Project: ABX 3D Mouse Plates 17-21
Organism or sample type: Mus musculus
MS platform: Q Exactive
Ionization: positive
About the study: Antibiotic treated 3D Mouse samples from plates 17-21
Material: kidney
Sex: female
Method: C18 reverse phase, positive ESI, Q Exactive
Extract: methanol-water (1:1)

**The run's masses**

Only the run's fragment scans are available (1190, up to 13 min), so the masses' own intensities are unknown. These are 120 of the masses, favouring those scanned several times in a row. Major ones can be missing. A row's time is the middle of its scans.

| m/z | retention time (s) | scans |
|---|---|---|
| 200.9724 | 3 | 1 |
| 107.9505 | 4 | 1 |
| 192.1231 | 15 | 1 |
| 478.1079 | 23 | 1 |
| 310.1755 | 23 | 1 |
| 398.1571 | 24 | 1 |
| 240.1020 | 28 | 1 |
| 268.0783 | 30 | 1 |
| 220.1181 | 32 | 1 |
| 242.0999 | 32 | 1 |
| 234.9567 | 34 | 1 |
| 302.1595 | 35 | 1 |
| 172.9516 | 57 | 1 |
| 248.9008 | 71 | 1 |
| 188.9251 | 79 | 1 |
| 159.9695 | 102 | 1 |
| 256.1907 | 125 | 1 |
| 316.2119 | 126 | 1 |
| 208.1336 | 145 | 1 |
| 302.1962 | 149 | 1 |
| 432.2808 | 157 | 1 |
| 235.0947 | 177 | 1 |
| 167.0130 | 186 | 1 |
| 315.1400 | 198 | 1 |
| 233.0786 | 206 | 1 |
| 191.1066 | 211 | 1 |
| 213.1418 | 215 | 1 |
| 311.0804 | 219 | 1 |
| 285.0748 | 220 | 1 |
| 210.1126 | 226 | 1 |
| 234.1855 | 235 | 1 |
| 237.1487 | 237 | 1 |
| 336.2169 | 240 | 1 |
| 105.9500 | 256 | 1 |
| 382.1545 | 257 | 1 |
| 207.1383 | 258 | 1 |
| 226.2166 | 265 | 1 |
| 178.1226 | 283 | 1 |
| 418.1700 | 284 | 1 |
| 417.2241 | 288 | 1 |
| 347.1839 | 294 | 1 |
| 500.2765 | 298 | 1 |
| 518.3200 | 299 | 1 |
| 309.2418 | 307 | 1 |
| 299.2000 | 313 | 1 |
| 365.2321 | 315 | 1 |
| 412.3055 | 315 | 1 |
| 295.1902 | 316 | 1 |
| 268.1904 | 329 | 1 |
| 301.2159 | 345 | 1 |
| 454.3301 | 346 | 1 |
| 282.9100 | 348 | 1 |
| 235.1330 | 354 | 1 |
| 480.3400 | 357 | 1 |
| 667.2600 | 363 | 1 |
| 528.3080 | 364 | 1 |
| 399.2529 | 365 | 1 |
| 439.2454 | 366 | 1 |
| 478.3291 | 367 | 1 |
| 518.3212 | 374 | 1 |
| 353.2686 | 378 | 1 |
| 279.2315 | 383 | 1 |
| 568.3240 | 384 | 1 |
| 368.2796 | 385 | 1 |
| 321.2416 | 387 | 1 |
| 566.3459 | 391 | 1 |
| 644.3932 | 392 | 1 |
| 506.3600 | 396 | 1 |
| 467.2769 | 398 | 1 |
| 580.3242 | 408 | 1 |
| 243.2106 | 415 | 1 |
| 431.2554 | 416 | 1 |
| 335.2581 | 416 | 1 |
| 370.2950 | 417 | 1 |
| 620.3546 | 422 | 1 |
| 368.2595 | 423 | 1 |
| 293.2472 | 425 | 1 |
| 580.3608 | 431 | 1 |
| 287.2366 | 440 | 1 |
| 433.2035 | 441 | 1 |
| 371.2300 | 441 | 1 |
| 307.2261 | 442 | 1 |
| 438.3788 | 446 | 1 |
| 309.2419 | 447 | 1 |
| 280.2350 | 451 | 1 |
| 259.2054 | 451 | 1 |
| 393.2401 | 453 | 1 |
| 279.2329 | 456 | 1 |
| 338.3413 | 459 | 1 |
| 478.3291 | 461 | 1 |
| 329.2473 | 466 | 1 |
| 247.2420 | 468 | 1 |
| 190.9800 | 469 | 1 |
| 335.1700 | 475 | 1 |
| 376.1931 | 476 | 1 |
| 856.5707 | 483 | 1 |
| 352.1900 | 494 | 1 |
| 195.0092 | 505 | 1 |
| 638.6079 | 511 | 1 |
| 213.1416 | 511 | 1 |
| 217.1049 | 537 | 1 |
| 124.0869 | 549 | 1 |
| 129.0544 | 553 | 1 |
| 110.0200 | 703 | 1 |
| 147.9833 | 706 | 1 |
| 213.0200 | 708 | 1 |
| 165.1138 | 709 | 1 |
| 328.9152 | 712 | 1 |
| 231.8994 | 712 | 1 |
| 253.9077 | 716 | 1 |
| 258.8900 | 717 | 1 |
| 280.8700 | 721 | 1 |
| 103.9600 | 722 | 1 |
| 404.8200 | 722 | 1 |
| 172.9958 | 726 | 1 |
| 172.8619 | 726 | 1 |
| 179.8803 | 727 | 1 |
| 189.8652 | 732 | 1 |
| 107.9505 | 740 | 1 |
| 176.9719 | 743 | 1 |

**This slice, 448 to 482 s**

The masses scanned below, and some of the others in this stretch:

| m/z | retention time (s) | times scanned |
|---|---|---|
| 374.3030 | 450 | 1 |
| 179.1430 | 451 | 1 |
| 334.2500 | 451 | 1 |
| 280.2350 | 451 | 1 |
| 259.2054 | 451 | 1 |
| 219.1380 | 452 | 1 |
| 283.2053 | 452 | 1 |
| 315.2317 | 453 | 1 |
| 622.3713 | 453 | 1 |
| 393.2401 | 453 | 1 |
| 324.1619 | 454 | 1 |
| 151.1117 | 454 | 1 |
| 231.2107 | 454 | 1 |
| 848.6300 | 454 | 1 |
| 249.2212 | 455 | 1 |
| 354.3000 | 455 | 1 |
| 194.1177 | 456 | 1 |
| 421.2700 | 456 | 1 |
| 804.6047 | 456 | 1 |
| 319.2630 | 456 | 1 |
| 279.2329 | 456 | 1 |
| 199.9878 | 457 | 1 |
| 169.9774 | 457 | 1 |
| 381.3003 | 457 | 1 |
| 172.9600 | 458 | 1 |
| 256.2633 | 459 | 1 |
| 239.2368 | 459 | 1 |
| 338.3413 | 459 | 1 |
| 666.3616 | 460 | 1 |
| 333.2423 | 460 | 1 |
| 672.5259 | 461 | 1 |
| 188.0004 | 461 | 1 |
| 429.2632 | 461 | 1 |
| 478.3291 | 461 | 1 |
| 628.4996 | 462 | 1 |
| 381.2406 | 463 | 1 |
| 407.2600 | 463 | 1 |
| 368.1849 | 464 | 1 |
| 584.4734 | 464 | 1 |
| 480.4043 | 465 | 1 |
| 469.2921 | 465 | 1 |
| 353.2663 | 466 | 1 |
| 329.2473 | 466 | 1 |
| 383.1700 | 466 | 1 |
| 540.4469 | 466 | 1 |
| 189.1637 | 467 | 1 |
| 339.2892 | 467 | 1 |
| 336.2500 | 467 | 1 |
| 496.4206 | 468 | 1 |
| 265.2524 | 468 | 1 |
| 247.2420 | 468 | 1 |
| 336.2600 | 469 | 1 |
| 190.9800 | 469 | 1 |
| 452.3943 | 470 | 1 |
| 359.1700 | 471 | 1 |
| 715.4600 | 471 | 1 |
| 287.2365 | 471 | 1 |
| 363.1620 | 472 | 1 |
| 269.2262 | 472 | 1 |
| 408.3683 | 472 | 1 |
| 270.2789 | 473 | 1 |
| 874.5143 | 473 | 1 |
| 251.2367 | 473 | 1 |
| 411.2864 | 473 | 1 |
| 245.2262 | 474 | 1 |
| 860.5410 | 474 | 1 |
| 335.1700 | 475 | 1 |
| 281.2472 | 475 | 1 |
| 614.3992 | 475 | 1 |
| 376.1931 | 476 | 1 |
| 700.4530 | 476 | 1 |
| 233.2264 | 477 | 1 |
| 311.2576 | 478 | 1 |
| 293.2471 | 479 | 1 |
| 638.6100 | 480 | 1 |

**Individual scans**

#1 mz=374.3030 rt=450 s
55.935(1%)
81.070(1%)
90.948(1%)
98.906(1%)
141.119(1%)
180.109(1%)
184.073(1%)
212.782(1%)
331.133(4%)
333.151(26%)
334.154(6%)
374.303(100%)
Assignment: The ion is C22H41NNaO2+. This ion alone may not settle the call.

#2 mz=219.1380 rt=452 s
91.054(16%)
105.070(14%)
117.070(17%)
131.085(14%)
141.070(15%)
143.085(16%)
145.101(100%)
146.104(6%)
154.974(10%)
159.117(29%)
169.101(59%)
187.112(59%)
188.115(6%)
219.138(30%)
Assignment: The ion is C14H19O2+. Confidence 1.00.
Peak assignments:
  91.054 C7H7+ (C7H12O2 lost)
  105.070 C8H9+ (C6H10O2 lost)
  117.070 C9H9+ (C5H10O2 lost)
  131.085 C10H11+ (C4H8O2 lost)
  141.070 C11H9+
  143.085 C11H11+ (C3H8O2 lost)
  145.101 C11H13+ (C3H6O2 lost)
  159.117 C12H15+ (C2H4O2 lost)
  169.101 C13H13+
  187.112 C13H15O+ (CH4O lost)
  219.138 C14H19O2+ precursor

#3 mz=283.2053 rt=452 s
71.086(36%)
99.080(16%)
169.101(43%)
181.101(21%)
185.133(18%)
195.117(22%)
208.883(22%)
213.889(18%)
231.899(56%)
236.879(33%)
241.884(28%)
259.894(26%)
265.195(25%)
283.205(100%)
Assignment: The ion is C20H27O+. Confidence 0.98.
Peak assignments:
  71.086 C5H11+
  99.080 C6H11O+ (C14H16 lost)
  169.101 C13H13+ (C7H14O lost)
  181.101 C14H13+ (C6H14O lost)
  185.133 C14H17+ (C6H10O lost)
  195.117 C15H15+ (C5H12O lost)
  265.195 C20H25+ (H2O lost)
  283.205 C20H27O+ precursor

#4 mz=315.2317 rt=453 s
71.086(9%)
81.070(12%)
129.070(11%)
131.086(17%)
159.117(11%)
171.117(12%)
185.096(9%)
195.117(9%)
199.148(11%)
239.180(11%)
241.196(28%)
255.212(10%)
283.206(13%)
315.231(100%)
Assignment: The ion is C21H31O2+. Confidence 0.98.
Peak assignments:
  71.086 C5H11+
  81.070 C6H9+
  129.070 C10H9+ (C11H22O2 lost)
  131.086 C10H11+ (C11H20O2 lost)
  159.117 C12H15+ (C9H16O2 lost)
  171.117 C13H15+ (C8H16O2 lost)
  185.096 C13H13O+ (C8H18O lost)
  199.148 C15H19+ (C6H12O2 lost)
  239.180 C18H23+ (C3H8O2 lost)
  241.196 C18H25+ (C3H6O2 lost)
  283.206 C20H27O+ (CH4O lost)
  315.231 C21H31O2+ precursor

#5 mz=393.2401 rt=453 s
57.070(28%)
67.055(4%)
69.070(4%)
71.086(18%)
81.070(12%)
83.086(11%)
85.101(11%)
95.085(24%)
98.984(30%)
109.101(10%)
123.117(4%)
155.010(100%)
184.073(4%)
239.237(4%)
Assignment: The ion is C19H38O6P+. Confidence 1.00. Likely class: Glycerophospholipids.
Peak assignments:
  57.070 C4H9+
  67.055 C5H7+
  69.070 C5H9+
  71.086 C5H11+
  81.070 C6H9+
  83.086 C6H11+
  85.101 C6H13+
  95.085 C7H11+
  98.984 H4O4P+
  109.101 C8H13+
  123.117 C9H15+
  155.010 C3H8O5P+

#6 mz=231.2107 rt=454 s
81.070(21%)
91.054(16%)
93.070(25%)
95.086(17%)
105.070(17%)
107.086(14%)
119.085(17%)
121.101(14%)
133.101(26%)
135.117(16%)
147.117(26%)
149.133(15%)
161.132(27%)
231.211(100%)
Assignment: The ion is C17H27+. Confidence 1.00.
Peak assignments:
  81.070 C6H9+ (C11H18 lost)
  91.054 C7H7+ (C10H20 lost)
  93.070 C7H9+ (C10H18 lost)
  95.086 C7H11+ (C10H16 lost)
  105.070 C8H9+ (C9H18 lost)
  107.086 C8H11+ (C9H16 lost)
  119.085 C9H11+ (C8H16 lost)
  121.101 C9H13+ (C8H14 lost)
  133.101 C10H13+ (C7H14 lost)
  135.117 C10H15+ (C7H12 lost)
  147.117 C11H15+ (C6H12 lost)
  149.133 C11H17+ (C6H10 lost)
  161.132 C12H17+ (C5H10 lost)
  231.211 C17H27+ precursor

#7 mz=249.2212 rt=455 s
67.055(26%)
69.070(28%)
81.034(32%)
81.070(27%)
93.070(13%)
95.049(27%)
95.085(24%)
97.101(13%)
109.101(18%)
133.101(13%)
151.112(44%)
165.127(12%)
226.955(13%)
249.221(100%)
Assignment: The ion is C17H29O+. Confidence 1.00.
Peak assignments:
  67.055 C5H7+ (C12H22O lost)
  69.070 C5H9+ (C12H20O lost)
  81.034 C5H5O+ (C12H24 lost)
  81.070 C6H9+ (C11H20O lost)
  93.070 C7H9+ (C10H20O lost)
  95.049 C6H7O+ (C11H22 lost)
  95.085 C7H11+ (C10H18O lost)
  97.101 C7H13+ (C10H16O lost)
  109.101 C8H13+ (C9H16O lost)
  133.101 C10H13+ (C7H16O lost)
  151.112 C10H15O+ (C7H14 lost)
  165.127 C11H17O+ (C6H12 lost)
  249.221 C17H29O+ precursor

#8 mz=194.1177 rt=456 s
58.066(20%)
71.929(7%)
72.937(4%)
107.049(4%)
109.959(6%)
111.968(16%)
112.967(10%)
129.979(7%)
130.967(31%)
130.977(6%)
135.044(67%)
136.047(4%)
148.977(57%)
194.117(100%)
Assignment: Tentatively (4-carboxyphenyl)methyl-trimethylazanium, C[N+](C)(C)Cc1ccc(C(=O)O)cc1 (C11H16NO2, [M]+).

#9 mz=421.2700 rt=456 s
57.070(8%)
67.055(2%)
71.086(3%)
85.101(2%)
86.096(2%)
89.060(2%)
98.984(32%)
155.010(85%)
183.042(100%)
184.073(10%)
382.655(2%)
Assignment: Ion formula probably C21H42O6P+. Confidence 0.58.
Peak assignments:
  57.070 C4H9+
  98.984 H4O4P+
  155.010 C3H8O5P+
  183.042 C5H12O5P+

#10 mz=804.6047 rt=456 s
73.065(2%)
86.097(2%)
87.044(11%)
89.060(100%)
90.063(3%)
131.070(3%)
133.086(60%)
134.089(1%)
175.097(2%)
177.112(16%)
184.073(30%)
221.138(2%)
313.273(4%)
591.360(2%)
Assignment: Small ions: 133.086 C6H13O3+, 89.060 C4H9O2+, 87.044 C4H7O2+. Possible markers: 133.086 (polyethylene glycol unit), 89.060 (polyethylene glycol unit).

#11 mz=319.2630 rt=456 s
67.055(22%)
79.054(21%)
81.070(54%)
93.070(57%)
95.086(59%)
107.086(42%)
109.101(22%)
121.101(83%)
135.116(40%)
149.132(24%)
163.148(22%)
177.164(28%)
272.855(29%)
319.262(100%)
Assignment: A weak lead: FA 20:3;O methyl ester, C21H36O3, [M+H-H2O]+. Confidence 0.71.
Peak assignments:
  67.055 C5H7+
  79.054 C6H7+
  81.070 C6H9+
  93.070 C7H9+
  95.086 C7H11+
  107.086 C8H11+
  109.101 C8H13+
  121.101 C9H13+ (C12H22O2 lost)
  135.116 C10H15+ (C11H20O2 lost)
  149.132 C11H17+ (C10H18O2 lost)
  163.148 C12H19+ (C9H16O2 lost)
  177.164 C13H21+ (C8H14O2 lost)
  319.262 C21H35O2+ precursor

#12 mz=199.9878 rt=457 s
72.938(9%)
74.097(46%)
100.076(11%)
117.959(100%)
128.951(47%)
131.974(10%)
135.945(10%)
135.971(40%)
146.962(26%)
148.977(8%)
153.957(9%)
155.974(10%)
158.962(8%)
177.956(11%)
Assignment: Reads as inorganic or metal-containing ion. Confidence 0.80.

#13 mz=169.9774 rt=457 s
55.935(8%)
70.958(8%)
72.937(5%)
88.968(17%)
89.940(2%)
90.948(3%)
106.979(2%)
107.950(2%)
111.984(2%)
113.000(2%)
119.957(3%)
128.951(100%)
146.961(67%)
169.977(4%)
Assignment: Reads as inorganic or metal-containing ion. Confidence 0.80.

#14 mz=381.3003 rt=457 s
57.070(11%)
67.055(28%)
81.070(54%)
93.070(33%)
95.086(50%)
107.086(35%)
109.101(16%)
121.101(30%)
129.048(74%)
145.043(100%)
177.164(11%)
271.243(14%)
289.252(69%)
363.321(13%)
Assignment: Ion formula probably C23H41O4+. Confidence 0.60.
Peak assignments:
  57.070 C4H9+
  67.055 C5H7+
  81.070 C6H9+
  93.070 C7H9+
  95.086 C7H11+
  107.086 C8H11+
  109.101 C8H13+
  121.101 C9H13+
  177.164 C13H21+
  271.243 C20H31+
  289.252 C20H33O+ (C3H8O3 lost)

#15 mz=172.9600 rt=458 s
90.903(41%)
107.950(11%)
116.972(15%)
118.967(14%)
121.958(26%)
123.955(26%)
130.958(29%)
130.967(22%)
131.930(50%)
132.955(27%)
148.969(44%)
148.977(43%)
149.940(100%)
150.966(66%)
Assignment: Reads as inorganic or metal-containing ion. Confidence 0.80.

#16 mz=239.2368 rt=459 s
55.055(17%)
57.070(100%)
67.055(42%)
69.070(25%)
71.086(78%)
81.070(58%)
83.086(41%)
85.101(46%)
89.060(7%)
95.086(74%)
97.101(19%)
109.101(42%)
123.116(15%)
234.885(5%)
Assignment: The ion is C16H31O+. Confidence 1.00. Likely class: Fatty Acyls.
Peak assignments:
  55.055 C4H7+ (C12H24O lost)
  57.070 C4H9+ (C12H22O lost)
  67.055 C5H7+ (C11H24O lost)
  69.070 C5H9+ (C11H22O lost)
  71.086 C5H11+ (C11H20O lost)
  81.070 C6H9+ (C10H22O lost)
  83.086 C6H11+ (C10H20O lost)
  85.101 C6H13+ (C10H18O lost)
  95.086 C7H11+ (C9H20O lost)
  97.101 C7H13+ (C9H18O lost)
  109.101 C8H13+ (C8H18O lost)
  123.116 C9H15+ (C7H16O lost)

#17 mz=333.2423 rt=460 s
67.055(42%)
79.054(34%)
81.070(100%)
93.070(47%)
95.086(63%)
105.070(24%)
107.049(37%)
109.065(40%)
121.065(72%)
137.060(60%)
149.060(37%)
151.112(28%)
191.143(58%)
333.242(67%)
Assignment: The ion is C21H33O3+. Confidence 1.00.
Peak assignments:
  67.055 C5H7+
  79.054 C6H7+
  81.070 C6H9+
  93.070 C7H9+
  95.086 C7H11+
  105.070 C8H9+
  107.049 C7H7O+
  109.065 C7H9O+
  121.065 C8H9O+
  137.060 C8H9O2+ (C13H24O lost)
  149.060 C9H9O2+ (C12H24O lost)
  151.112 C10H15O+ (C11H18O2 lost)
  191.143 C13H19O+ (C8H14O2 lost)
  333.242 C21H33O3+ precursor

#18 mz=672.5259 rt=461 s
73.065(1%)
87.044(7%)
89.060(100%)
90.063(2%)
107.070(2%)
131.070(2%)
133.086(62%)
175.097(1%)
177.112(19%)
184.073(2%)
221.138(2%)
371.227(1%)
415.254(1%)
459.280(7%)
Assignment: Ion C34H74NO11+, likely [M+NH4]+ of C34H70O11; structure open. Confidence 0.93.
Possible structures for C34H70O11 [M+NH4]+ (probability):
  0.28 CCCCCCCCCCCCCCOCCOCCOCCOCCOCCOCCOCCOCCOCCOCCO
  0.05 CCCCCCCCCCCCC(C)OCCOCCOCCOCCOCCOCCOCCOCCOCCOCCO (in silico)
  0.67 other
Peak assignments:
  87.044 C4H7O2+
  89.060 C4H9O2+
  133.086 C6H13O3+
  177.112 C8H17O4+
  459.280 C20H43O11+

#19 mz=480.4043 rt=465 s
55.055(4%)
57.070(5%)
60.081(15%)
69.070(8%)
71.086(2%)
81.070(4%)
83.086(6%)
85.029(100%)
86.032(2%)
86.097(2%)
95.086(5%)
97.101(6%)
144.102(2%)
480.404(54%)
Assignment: The ion is C29H54NO4+. Confidence 1.00. Likely class: Fatty Acyls.
Peak assignments:
  55.055 C4H7+
  57.070 C4H9+
  60.081 C3H10N+
  69.070 C5H9+
  81.070 C6H9+
  83.086 C6H11+
  85.029 C4H5O2+
  95.086 C7H11+
  97.101 C7H13+
  480.404 C29H54NO4+ precursor

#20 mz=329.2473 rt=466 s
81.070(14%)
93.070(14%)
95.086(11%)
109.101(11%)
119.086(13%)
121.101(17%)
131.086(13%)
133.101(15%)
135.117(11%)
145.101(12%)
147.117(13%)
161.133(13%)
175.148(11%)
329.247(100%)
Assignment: The ion is C22H33O2+. Confidence 1.00.
Peak assignments:
  81.070 C6H9+
  93.070 C7H9+
  95.086 C7H11+
  109.101 C8H13+
  119.086 C9H11+
  121.101 C9H13+
  131.086 C10H11+ (C12H22O2 lost)
  133.101 C10H13+ (C12H20O2 lost)
  135.117 C10H15+ (C12H18O2 lost)
  145.101 C11H13+ (C11H20O2 lost)
  147.117 C11H15+ (C11H18O2 lost)
  161.133 C12H17+ (C10H16O2 lost)
  175.148 C13H19+ (C9H14O2 lost)
  329.247 C22H33O2+ precursor

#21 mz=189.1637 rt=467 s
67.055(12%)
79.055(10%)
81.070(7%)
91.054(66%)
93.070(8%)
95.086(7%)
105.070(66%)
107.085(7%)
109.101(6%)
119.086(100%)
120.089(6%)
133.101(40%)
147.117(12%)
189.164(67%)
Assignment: The ion is C14H21+. Confidence 1.00.
Possible structures for C14H22O [M+H-H2O]+ (probability):
  0.05 C=CC=CC=CC=CC(O)CCCCC (in silico)
  0.95 other
Peak assignments:
  67.055 C5H7+ (C9H14 lost)
  79.055 C6H7+ (C8H14 lost)
  81.070 C6H9+ (C8H12 lost)
  91.054 C7H7+ (C7H14 lost)
  93.070 C7H9+ (C7H12 lost)
  95.086 C7H11+ (C7H10 lost)
  105.070 C8H9+ (C6H12 lost)
  107.085 C8H11+ (C6H10 lost)
  109.101 C8H13+ (C6H8 lost)
  119.086 C9H11+ (C5H10 lost)
  133.101 C10H13+ (C4H8 lost)
  147.117 C11H15+ (C3H6 lost)
  189.164 C14H21+ precursor

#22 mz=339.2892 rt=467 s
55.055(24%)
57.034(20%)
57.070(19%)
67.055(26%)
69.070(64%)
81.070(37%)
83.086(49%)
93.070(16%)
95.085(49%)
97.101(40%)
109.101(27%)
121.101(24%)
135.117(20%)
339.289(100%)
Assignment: Ion C21H39O3+, likely [M+H-H2O]+ of C21H40O4; structure open. Confidence 0.98.
Peak assignments:
  55.055 C4H7+
  57.034 C3H5O+
  57.070 C4H9+
  67.055 C5H7+
  69.070 C5H9+
  81.070 C6H9+
  83.086 C6H11+
  93.070 C7H9+
  95.085 C7H11+
  97.101 C7H13+
  109.101 C8H13+
  121.101 C9H13+
  135.117 C10H15+
  339.289 C21H39O3+ precursor

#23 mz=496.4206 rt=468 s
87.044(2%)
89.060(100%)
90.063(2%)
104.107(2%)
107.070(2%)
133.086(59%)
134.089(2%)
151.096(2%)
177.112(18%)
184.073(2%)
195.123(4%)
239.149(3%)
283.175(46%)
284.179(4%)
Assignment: Ion C26H58NO7+, likely [M+NH4]+ of C26H54O7; structure open. Confidence 0.92. Likely class: Organooxygen compounds.
Peak assignments:
  283.175 C12H27O7+

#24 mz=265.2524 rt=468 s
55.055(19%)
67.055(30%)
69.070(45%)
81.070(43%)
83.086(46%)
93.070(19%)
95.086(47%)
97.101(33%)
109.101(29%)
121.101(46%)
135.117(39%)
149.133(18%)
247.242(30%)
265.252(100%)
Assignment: The ion is C18H33O+. Confidence 1.00.
Peak assignments:
  55.055 C4H7+
  67.055 C5H7+ (C13H26O lost)
  69.070 C5H9+ (C13H24O lost)
  81.070 C6H9+ (C12H24O lost)
  83.086 C6H11+ (C12H22O lost)
  93.070 C7H9+ (C11H24O lost)
  95.086 C7H11+ (C11H22O lost)
  97.101 C7H13+ (C11H20O lost)
  109.101 C8H13+ (C10H20O lost)
  121.101 C9H13+ (C9H20O lost)
  135.117 C10H15+ (C8H18O lost)
  149.133 C11H17+ (C7H16O lost)
  247.242 C18H31+ (H2O lost)
  265.252 C18H33O+ precursor

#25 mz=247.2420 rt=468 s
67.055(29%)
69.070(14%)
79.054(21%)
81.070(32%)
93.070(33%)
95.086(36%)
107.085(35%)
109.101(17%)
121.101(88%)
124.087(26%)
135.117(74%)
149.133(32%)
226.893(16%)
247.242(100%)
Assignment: The ion is C18H31+. Confidence 1.00.
Peak assignments:
  67.055 C5H7+ (C13H24 lost)
  69.070 C5H9+ (C13H22 lost)
  79.054 C6H7+ (C12H24 lost)
  81.070 C6H9+ (C12H22 lost)
  93.070 C7H9+ (C11H22 lost)
  95.086 C7H11+ (C11H20 lost)
  107.085 C8H11+ (C10H20 lost)
  109.101 C8H13+ (C10H18 lost)
  121.101 C9H13+ (C9H18 lost)
  135.117 C10H15+ (C8H16 lost)
  149.133 C11H17+ (C7H14 lost)
  247.242 C18H31+ precursor

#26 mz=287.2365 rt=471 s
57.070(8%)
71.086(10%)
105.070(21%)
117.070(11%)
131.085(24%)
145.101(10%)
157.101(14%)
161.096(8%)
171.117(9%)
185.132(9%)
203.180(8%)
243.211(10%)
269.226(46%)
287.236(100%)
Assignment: The ion is C20H31O+. Confidence 1.00.
Peak assignments:
  57.070 C4H9+
  71.086 C5H11+
  105.070 C8H9+ (C12H22O lost)
  117.070 C9H9+ (C11H22O lost)
  131.085 C10H11+ (C10H20O lost)
  145.101 C11H13+ (C9H18O lost)
  157.101 C12H13+ (C8H18O lost)
  161.096 C11H13O+ (C9H18 lost)
  171.117 C13H15+ (C7H16O lost)
  185.132 C14H17+ (C6H14O lost)
  203.180 C15H23+ (C5H8O lost)
  243.211 C18H27+ (C2H4O lost)
  269.226 C20H29+ (H2O lost)
  287.236 C20H31O+ precursor

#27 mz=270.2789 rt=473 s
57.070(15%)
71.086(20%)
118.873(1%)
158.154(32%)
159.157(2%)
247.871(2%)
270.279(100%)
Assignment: Ion C17H36NO+, likely [M+H]+ of C17H35NO; structure open. Confidence 0.97.
Possible structures for C17H35NO [M+H]+ (probability):
  0.28 N,N-bis(2-ethylhexyl)formamide, CCCCC(CC)CN(C=O)CC(CC)CCCC
  0.06 N,N-dioctylformamide, CCCCCCCCN(C=O)CCCCCCCC
  0.04 N-octylnonanamide, CCCCCCCCNC(=O)CCCCCCCC
  0.62 other
Peak assignments:
  57.070 C4H9+
  71.086 C5H11+ (C12H25NO lost)
  158.154 C9H20NO+ (C8H16 lost)
  270.279 C17H36NO+ precursor

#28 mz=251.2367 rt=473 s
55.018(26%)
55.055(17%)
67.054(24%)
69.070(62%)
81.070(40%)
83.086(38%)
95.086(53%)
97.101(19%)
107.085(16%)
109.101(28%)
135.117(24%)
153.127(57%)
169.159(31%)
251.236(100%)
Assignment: Ion C17H31O+, likely [M+H]+ of C17H30O; structure open. Confidence 0.83.
Possible structures for C17H30O [M+H]+ (probability):
  0.11 CCCCCCCCC(=O)C=CC1CCCCC1 (in silico)
  0.89 other
Peak assignments:
  55.018 C3H3O+ (C14H28 lost)
  55.055 C4H7+ (C13H24O lost)
  67.054 C5H7+ (C12H24O lost)
  69.070 C5H9+ (C12H22O lost)
  81.070 C6H9+ (C11H22O lost)
  83.086 C6H11+ (C11H20O lost)
  95.086 C7H11+ (C10H20O lost)
  97.101 C7H13+ (C10H18O lost)
  107.085 C8H11+ (C9H20O lost)
  109.101 C8H13+ (C9H18O lost)
  135.117 C10H15+ (C7H16O lost)
  153.127 C10H17O+ (C7H14 lost)
  169.159 C11H21O+ (C6H10 lost)
  251.236 C17H31O+ precursor

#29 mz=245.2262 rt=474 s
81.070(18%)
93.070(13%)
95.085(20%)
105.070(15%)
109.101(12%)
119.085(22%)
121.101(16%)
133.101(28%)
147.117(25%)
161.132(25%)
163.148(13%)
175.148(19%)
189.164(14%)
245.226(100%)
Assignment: The ion is C18H29+. Confidence 1.00.
Peak assignments:
  81.070 C6H9+ (C12H20 lost)
  93.070 C7H9+ (C11H20 lost)
  95.085 C7H11+ (C11H18 lost)
  105.070 C8H9+ (C10H20 lost)
  109.101 C8H13+ (C10H16 lost)
  119.085 C9H11+ (C9H18 lost)
  121.101 C9H13+ (C9H16 lost)
  133.101 C10H13+ (C8H16 lost)
  147.117 C11H15+ (C7H14 lost)
  161.132 C12H17+ (C6H12 lost)
  163.148 C12H19+ (C6H10 lost)
  175.148 C13H19+ (C5H10 lost)
  189.164 C14H21+ (C4H8 lost)
  245.226 C18H29+ precursor

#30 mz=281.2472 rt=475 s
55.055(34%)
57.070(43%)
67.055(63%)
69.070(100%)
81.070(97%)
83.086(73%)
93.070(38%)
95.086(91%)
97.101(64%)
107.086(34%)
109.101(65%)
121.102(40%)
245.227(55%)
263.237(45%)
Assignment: The ion is C18H33O2+. Confidence 1.00.
Peak assignments:
  55.055 C4H7+
  57.070 C4H9+
  67.055 C5H7+
  69.070 C5H9+
  81.070 C6H9+
  83.086 C6H11+ (C12H22O2 lost)
  93.070 C7H9+ (C11H24O2 lost)
  95.086 C7H11+ (C11H22O2 lost)
  97.101 C7H13+ (C11H20O2 lost)
  107.086 C8H11+ (C10H22O2 lost)
  109.101 C8H13+ (C10H20O2 lost)
  121.102 C9H13+ (C9H20O2 lost)
  245.227 C18H29+ (2 H2O lost)
  263.237 C18H31O+ (H2O lost)

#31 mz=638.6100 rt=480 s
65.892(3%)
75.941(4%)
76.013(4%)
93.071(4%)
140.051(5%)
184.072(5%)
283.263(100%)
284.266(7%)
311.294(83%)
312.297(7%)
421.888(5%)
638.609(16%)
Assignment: Ion formula probably C40H80NO4+. Confidence 0.85.
Peak assignments:
  93.071 C7H9+
  283.263 C18H35O2+
  311.294 C20H39O2+
  638.609 C40H80NO4+ precursor

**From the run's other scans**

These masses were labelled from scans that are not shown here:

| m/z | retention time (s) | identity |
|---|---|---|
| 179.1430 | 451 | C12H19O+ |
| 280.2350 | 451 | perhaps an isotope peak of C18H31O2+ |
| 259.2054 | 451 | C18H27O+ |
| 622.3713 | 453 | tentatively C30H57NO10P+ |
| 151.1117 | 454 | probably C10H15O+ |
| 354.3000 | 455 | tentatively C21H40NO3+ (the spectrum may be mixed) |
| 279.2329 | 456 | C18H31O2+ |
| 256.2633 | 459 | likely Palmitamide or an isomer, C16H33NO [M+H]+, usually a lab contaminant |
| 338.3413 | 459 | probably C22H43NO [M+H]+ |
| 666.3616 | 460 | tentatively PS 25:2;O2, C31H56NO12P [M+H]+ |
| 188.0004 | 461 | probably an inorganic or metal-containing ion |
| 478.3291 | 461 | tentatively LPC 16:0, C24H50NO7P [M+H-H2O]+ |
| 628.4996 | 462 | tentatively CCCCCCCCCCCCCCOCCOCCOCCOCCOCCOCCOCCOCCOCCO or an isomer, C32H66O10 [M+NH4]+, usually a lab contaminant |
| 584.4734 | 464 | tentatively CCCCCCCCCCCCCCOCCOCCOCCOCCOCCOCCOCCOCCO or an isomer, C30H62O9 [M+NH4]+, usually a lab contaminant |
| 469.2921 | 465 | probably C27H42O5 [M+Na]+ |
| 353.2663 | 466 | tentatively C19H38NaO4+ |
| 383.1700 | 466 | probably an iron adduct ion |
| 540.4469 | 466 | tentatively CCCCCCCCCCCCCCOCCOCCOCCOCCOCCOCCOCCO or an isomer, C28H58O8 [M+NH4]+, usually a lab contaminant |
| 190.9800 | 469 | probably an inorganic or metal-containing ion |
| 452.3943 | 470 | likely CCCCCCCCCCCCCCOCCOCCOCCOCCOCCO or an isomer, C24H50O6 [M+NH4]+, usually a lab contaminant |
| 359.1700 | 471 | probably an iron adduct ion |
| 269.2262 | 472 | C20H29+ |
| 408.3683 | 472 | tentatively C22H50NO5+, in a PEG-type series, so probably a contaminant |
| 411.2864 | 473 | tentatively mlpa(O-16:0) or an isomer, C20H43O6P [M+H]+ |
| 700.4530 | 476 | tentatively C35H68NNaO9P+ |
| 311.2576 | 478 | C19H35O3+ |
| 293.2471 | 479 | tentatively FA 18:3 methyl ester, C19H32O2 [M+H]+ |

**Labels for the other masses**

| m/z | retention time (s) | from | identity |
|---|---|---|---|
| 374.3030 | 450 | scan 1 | probably C22H41NNaO2+ |
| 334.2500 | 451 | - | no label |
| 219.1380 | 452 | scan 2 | C14H19O2+ |
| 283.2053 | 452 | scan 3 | C20H27O+ |
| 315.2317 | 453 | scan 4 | C21H31O2+ |
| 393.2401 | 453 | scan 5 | C19H38O6P+ |
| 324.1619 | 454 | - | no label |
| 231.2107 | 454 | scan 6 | C17H27+ |
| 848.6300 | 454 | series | probably a PEG-type polymer or detergent, in a series with steps of C2H4O |
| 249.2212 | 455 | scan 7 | C17H29O+ |
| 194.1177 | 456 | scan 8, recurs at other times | tentatively (4-carboxyphenyl)methyl-trimethylazanium, C11H16NO2 [M]+, usually a lab contaminant (perhaps background, or a peak's tail) |
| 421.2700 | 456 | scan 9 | tentatively C21H42O6P+ |
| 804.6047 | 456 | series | probably a PEG-type polymer or detergent, in a series with steps of C2H4O |
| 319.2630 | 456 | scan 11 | tentatively FA 20:3;O methyl ester, C21H36O3 [M+H-H2O]+ |
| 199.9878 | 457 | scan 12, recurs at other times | probably an inorganic or metal-containing ion (perhaps background, or a peak's tail) |
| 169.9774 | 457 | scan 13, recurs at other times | probably an inorganic or metal-containing ion (perhaps background, or a peak's tail) |
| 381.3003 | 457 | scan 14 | tentatively C23H41O4+ |
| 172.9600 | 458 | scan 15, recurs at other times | probably an inorganic or metal-containing ion (perhaps background, or a peak's tail) |
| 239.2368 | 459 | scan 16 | C16H31O+ |
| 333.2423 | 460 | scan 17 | C21H33O3+ |
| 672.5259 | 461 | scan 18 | probably C34H70O11 [M+NH4]+, in a PEG-type series, so probably a contaminant |
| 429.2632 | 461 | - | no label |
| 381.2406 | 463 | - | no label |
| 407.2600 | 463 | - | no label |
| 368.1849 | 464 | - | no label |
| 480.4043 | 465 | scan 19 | C29H54NO4+ |
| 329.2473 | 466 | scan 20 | C22H33O2+ |
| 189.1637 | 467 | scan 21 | C14H21+ |
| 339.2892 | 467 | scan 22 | probably C21H40O4 [M+H-H2O]+ |
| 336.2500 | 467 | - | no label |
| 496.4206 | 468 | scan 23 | probably C26H54O7 [M+NH4]+, in a PEG-type series, so probably a contaminant |
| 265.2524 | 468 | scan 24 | C18H33O+ |
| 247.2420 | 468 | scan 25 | C18H31+ |
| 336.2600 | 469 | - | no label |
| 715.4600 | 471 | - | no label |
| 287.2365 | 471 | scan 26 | C20H31O+ |
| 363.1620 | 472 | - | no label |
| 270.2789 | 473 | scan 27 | probably C17H35NO [M+H]+ |
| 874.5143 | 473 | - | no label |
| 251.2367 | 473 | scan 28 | probably C17H30O [M+H]+ |
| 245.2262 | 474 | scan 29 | C18H29+ |
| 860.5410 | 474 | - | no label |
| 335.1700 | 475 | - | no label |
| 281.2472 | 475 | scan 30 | C18H33O2+ |
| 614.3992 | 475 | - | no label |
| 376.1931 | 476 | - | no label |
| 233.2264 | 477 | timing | probably [M+H-H2O]+ of the molecule that gives 251.2367 (C17H30O) |
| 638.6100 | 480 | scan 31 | tentatively C40H80NO4+ |

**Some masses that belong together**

- At 473 s, 2 masses probably come from one molecule, C17H30O: 251.2367 [M+H]+ and 233.2264 [M+H-H2O]+.